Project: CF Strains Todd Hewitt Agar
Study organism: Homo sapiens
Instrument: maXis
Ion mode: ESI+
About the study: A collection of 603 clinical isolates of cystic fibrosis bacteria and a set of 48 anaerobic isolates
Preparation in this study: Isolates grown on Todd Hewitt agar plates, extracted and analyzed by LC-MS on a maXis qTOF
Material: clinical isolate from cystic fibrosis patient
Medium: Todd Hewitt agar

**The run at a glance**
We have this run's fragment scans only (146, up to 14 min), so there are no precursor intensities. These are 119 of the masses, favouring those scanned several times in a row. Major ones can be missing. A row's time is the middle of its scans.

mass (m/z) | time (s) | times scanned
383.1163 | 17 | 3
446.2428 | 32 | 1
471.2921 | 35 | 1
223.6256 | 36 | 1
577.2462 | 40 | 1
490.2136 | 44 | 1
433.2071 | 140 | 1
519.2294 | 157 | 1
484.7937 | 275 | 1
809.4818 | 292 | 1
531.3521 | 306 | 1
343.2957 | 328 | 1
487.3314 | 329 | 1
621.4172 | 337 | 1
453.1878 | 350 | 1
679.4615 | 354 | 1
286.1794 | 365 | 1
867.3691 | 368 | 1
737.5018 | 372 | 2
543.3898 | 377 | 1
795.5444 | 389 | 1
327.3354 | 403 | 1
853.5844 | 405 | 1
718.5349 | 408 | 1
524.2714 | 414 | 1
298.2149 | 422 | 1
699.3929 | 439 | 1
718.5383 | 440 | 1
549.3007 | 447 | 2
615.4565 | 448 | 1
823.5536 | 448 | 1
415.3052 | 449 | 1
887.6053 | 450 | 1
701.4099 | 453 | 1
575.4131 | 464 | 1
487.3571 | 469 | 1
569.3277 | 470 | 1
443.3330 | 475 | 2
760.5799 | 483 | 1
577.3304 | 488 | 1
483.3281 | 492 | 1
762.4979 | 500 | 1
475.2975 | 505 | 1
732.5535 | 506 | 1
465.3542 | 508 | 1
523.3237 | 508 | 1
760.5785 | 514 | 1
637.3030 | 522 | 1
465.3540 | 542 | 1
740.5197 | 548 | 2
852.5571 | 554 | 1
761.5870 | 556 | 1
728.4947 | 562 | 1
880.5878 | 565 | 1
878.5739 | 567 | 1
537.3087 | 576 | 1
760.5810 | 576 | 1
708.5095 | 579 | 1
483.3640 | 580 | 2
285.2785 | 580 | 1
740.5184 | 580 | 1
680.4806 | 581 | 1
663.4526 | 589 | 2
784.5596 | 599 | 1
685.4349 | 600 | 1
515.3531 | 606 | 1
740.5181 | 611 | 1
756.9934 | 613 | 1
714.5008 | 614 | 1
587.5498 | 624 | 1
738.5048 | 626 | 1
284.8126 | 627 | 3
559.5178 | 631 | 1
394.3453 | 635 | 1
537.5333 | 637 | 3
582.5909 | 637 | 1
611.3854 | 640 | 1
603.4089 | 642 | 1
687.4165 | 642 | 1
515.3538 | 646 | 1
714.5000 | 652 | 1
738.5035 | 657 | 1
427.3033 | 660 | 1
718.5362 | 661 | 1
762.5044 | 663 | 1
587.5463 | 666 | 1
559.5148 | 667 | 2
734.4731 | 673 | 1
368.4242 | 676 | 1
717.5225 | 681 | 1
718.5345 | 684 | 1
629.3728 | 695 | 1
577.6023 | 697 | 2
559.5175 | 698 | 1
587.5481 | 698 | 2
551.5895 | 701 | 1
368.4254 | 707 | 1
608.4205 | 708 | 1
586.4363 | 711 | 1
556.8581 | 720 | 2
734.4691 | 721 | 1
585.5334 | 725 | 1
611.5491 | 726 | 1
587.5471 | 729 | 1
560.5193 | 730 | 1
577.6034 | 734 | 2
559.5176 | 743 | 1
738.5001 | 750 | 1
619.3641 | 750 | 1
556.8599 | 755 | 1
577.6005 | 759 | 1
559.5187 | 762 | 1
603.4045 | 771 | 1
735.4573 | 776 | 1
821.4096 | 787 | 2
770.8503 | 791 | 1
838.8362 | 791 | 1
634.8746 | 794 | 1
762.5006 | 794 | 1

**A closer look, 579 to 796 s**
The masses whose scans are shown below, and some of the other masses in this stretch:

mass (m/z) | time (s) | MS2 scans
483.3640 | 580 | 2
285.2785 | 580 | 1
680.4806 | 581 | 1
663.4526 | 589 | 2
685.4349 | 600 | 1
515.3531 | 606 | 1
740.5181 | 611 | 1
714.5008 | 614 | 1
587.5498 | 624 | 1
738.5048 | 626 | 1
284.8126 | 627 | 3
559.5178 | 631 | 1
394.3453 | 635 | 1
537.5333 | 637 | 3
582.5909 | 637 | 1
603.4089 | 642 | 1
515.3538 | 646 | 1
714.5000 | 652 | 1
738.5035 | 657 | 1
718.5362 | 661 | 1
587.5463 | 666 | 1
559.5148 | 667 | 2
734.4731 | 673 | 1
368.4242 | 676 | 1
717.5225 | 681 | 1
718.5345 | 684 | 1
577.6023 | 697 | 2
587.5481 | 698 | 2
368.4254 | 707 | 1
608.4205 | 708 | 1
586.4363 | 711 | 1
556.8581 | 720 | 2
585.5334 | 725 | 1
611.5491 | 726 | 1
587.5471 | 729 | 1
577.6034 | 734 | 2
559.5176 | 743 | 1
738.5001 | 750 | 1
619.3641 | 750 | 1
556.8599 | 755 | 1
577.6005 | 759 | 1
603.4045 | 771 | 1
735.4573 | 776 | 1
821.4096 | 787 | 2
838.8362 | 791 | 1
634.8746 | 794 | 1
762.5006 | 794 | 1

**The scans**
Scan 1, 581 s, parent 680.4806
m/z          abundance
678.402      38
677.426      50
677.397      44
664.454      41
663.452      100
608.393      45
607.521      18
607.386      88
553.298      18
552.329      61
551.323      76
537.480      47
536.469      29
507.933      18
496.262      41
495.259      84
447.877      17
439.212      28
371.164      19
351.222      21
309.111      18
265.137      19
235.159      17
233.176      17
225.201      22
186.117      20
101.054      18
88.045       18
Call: Ion formula probably C42H67NO4P+.

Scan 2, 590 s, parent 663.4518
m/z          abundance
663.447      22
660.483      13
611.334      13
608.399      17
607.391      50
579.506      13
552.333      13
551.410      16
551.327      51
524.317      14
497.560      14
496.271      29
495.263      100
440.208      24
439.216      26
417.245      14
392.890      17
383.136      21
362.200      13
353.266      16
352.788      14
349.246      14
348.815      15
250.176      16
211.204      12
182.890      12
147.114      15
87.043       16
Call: Tentatively Tris(2,4-di-tert-butylphenyl)phosphate, CC(C)(C)c1ccc(OP(=O)(Oc2ccc(C(C)(C)C)cc2C(C)(C)C)Oc2ccc(C(C)(C)C)cc2C(C)(C)C)c(C(C)(C)C)c1 or a related isomer (C42H63O4P, [M+H]+).

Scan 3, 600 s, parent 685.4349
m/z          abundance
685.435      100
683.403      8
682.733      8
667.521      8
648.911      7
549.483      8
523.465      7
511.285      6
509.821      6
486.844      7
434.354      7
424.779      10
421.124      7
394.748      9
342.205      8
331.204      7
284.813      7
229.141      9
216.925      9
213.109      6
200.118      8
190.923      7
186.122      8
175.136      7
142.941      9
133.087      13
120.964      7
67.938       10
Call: The ion is C42H63NaO4P+. This ion alone may not settle the call.

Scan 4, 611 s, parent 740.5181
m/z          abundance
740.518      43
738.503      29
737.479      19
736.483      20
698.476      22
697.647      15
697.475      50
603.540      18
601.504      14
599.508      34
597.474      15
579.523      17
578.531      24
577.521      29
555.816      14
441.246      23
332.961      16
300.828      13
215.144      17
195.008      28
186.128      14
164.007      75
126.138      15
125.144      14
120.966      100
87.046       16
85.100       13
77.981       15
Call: Ion formula probably C39H76NNaO8P+.

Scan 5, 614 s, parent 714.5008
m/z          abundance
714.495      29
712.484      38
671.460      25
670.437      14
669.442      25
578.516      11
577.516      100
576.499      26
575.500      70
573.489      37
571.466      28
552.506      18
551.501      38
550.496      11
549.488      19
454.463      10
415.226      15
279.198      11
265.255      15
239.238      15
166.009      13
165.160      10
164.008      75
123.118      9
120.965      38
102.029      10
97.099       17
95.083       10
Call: A weak lead: PE 32:0, C37H74NO8P, [M+Na]+. This ion alone may not settle the call. Confidence 0.70.
Peak formulas, by exact mass: 164.008: C2H8NNaO4P+; 239.238: C16H31O+; 454.463: C29H60NO2+; 575.500: C35H68NaO4+ (loss of C2H6NO4P); 577.516: C35H70NaO4+ (loss of C2H4NO4P); 669.442: C35H67NaO8P+ (loss of C2H7N); 670.437: C34H66NNaO8P+ (loss of C3H8); 671.460: C35H69NaO8P+ (loss of C2H5N); 714.495: precursor

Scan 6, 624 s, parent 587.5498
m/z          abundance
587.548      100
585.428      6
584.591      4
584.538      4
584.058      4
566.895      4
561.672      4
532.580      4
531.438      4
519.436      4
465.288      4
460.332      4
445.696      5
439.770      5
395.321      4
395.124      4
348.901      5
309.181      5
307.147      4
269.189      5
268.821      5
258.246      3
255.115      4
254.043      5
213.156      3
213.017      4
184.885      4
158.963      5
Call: Ion formula probably C36H72N2NaO2+. This ion alone may not settle the call.

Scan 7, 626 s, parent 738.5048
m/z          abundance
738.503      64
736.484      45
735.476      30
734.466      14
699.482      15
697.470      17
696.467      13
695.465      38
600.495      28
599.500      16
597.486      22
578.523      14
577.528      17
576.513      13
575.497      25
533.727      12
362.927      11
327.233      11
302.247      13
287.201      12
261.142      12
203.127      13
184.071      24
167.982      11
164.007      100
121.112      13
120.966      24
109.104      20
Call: Ion formula probably C39H74NNaO8P+. Confidence 0.75. Class: Glycerophospholipids.
Peak formulas, by exact mass: 164.007: C2H8NNaO4P+; 167.982: C4H4NNaO3P+; 203.127: C10H19O4+; 287.201: C19H27O2+; 327.233: C22H31O2+; 599.500: C37H68NaO4+ (loss of C2H6NO4P); 695.465: C37H69NaO8P+ (loss of C2H5N); 697.470: C37H71NaO8P+ (loss of C2H3N); 738.503: precursor

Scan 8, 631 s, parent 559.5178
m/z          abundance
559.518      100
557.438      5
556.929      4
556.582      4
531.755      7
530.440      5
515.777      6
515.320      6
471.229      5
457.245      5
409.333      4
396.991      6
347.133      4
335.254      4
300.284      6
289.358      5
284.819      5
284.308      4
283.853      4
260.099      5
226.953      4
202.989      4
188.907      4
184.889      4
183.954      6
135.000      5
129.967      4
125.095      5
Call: Ion formula probably C34H68N2NaO2+. This ion alone may not settle the call.

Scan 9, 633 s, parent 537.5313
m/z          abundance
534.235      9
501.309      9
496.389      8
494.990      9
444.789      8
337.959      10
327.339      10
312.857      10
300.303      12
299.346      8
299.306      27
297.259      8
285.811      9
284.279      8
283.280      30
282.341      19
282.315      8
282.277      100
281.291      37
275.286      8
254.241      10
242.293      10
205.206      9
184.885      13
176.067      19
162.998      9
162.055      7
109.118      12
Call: Ion formula probably C34H69N2O2+. A better scan would help confirm this.

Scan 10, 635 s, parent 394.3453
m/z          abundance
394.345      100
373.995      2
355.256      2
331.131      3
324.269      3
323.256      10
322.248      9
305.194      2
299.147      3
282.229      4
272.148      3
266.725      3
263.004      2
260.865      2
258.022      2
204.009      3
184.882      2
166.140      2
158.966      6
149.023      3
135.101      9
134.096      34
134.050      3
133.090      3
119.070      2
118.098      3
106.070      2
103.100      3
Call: The ion is C28H44N+. A better scan would help confirm this.

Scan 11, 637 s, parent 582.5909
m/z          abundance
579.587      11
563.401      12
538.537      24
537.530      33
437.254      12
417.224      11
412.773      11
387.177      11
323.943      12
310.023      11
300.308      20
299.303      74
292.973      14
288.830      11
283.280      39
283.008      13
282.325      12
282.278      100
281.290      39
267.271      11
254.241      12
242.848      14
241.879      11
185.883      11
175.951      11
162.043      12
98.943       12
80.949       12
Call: The ion is C36H76N3O2+. This ion alone may not settle the call. Much of the strong signal is not assigned to this ion.

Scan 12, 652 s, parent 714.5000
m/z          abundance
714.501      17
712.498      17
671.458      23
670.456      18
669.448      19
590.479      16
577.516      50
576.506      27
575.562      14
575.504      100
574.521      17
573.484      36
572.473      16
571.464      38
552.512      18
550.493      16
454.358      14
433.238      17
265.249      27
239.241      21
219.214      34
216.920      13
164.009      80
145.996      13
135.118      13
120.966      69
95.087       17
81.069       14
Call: Low-mass fragments fit 135.118 C10H15+.

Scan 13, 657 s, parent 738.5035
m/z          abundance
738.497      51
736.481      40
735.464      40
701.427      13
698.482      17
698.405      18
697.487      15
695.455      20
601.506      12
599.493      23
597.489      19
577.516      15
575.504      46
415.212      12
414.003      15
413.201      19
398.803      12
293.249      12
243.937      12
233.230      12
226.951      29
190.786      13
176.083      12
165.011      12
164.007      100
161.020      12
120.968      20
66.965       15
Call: A weak lead: PE 34:2, C39H74NO8P, [M+Na]+.

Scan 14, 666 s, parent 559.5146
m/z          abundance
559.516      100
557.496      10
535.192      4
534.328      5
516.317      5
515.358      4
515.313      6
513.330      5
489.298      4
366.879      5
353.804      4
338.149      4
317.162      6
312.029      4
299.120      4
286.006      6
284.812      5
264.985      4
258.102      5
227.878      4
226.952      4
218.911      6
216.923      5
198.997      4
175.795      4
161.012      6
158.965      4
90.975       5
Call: Ion formula probably C34H68N2NaO2+. This ion alone may not settle the call.

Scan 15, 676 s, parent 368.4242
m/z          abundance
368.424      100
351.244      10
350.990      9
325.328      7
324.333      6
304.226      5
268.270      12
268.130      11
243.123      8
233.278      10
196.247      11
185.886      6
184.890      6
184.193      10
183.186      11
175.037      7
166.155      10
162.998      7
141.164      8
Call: Ion formula probably C25H54N+.

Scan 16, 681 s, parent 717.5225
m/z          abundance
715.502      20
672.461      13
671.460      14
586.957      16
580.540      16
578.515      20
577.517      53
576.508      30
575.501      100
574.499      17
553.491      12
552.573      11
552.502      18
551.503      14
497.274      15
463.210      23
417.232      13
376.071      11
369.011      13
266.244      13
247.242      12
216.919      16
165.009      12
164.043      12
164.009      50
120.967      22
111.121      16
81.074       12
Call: A weak lead: PE 34:2, C39H74NO8P, [M+H]+. The selected precursor is its M+1 isotope peak. Confidence 0.60.

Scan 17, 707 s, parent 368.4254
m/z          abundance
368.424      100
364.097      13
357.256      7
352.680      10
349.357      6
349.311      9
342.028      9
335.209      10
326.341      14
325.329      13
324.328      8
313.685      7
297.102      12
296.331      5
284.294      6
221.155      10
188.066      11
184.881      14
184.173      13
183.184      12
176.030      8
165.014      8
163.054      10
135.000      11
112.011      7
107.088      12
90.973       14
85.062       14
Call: Ion formula probably C25H54N+. A better scan would help confirm this. Much of the strong signal is not assigned to this ion.

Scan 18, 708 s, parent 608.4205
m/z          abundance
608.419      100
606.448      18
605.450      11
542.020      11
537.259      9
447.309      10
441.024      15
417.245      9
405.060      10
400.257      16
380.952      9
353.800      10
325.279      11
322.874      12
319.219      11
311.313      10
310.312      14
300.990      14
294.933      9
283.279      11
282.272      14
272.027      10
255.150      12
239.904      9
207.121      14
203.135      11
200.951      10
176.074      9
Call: Ion formula probably C38H55N3NaO2+. This ion alone may not settle the call.

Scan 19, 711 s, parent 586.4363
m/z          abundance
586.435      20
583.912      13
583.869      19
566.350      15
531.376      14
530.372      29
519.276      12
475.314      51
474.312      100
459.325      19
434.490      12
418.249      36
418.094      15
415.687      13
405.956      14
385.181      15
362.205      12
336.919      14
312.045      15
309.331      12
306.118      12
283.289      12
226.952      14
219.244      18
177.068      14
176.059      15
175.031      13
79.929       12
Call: Ion formula probably C38H56N3O2+.

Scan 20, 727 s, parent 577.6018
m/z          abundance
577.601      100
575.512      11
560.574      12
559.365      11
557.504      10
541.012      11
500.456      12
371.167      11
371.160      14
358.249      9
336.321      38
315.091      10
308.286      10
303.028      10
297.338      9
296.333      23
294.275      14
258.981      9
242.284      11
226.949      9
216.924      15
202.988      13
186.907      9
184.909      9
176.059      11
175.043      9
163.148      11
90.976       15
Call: Mass differences fit NH3 to 560.574. Low-mass fragments fit 163.148 C12H19+.

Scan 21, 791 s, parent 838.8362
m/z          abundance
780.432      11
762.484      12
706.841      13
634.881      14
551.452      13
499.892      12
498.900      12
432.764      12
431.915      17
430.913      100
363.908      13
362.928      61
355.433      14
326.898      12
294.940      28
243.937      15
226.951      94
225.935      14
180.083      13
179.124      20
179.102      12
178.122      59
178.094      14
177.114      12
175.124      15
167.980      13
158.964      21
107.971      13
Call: Likely salt cluster ion. A better scan would help confirm this. Confidence 0.70.

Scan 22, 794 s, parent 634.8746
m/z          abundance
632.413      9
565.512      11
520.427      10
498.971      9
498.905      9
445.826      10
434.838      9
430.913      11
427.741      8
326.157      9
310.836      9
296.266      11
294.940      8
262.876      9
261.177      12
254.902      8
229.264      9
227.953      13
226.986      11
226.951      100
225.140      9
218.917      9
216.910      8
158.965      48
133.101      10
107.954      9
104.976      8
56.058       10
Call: Likely salt cluster ion. A better scan would help confirm this. Confidence 0.78.

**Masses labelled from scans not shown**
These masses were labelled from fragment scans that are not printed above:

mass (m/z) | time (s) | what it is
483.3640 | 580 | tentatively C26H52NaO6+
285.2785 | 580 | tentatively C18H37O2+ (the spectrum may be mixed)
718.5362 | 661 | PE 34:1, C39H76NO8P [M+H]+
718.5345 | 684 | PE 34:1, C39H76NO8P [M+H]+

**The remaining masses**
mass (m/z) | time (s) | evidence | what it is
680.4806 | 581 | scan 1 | tentatively C42H67NO4P+
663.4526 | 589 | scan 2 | tentatively Tris(2,4-di-tert-butylphenyl)phosphate or an isomer, C42H63O4P [M+H]+, usually a lab contaminant
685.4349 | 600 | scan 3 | probably C42H63NaO4P+
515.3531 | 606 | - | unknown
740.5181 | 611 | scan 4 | tentatively C39H76NNaO8P+
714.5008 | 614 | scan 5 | tentatively PE 32:0, C37H74NO8P [M+Na]+
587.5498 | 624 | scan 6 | tentatively C36H72N2NaO2+
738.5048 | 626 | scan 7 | tentatively C39H74NNaO8P+
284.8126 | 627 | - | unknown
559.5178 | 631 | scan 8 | tentatively C34H68N2NaO2+
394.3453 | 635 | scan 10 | probably C28H44N+
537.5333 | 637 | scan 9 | tentatively C34H69N2O2+
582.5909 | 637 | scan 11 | probably C36H76N3O2+ (the spectrum may be mixed)
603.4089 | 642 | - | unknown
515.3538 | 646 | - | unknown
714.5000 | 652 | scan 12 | unknown
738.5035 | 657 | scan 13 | tentatively PE 34:2, C39H74NO8P [M+Na]+
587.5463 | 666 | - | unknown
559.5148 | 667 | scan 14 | tentatively C34H68N2NaO2+
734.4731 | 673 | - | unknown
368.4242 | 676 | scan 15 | tentatively C25H54N+
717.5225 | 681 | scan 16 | perhaps an isotope peak of C39H75NO8P+
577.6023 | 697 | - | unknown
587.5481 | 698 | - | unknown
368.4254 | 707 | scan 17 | tentatively C25H54N+ (the spectrum may be mixed)
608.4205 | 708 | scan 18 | tentatively C38H55N3NaO2+
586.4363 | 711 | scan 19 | tentatively C38H56N3O2+
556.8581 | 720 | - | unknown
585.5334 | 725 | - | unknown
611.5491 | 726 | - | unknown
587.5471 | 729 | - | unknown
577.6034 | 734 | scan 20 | unknown
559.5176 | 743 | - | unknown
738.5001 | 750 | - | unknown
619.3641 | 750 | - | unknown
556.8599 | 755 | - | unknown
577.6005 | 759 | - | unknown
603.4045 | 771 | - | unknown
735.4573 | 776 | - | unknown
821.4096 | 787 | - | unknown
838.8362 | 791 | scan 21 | probably a salt cluster ion
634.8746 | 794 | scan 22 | probably a salt cluster ion
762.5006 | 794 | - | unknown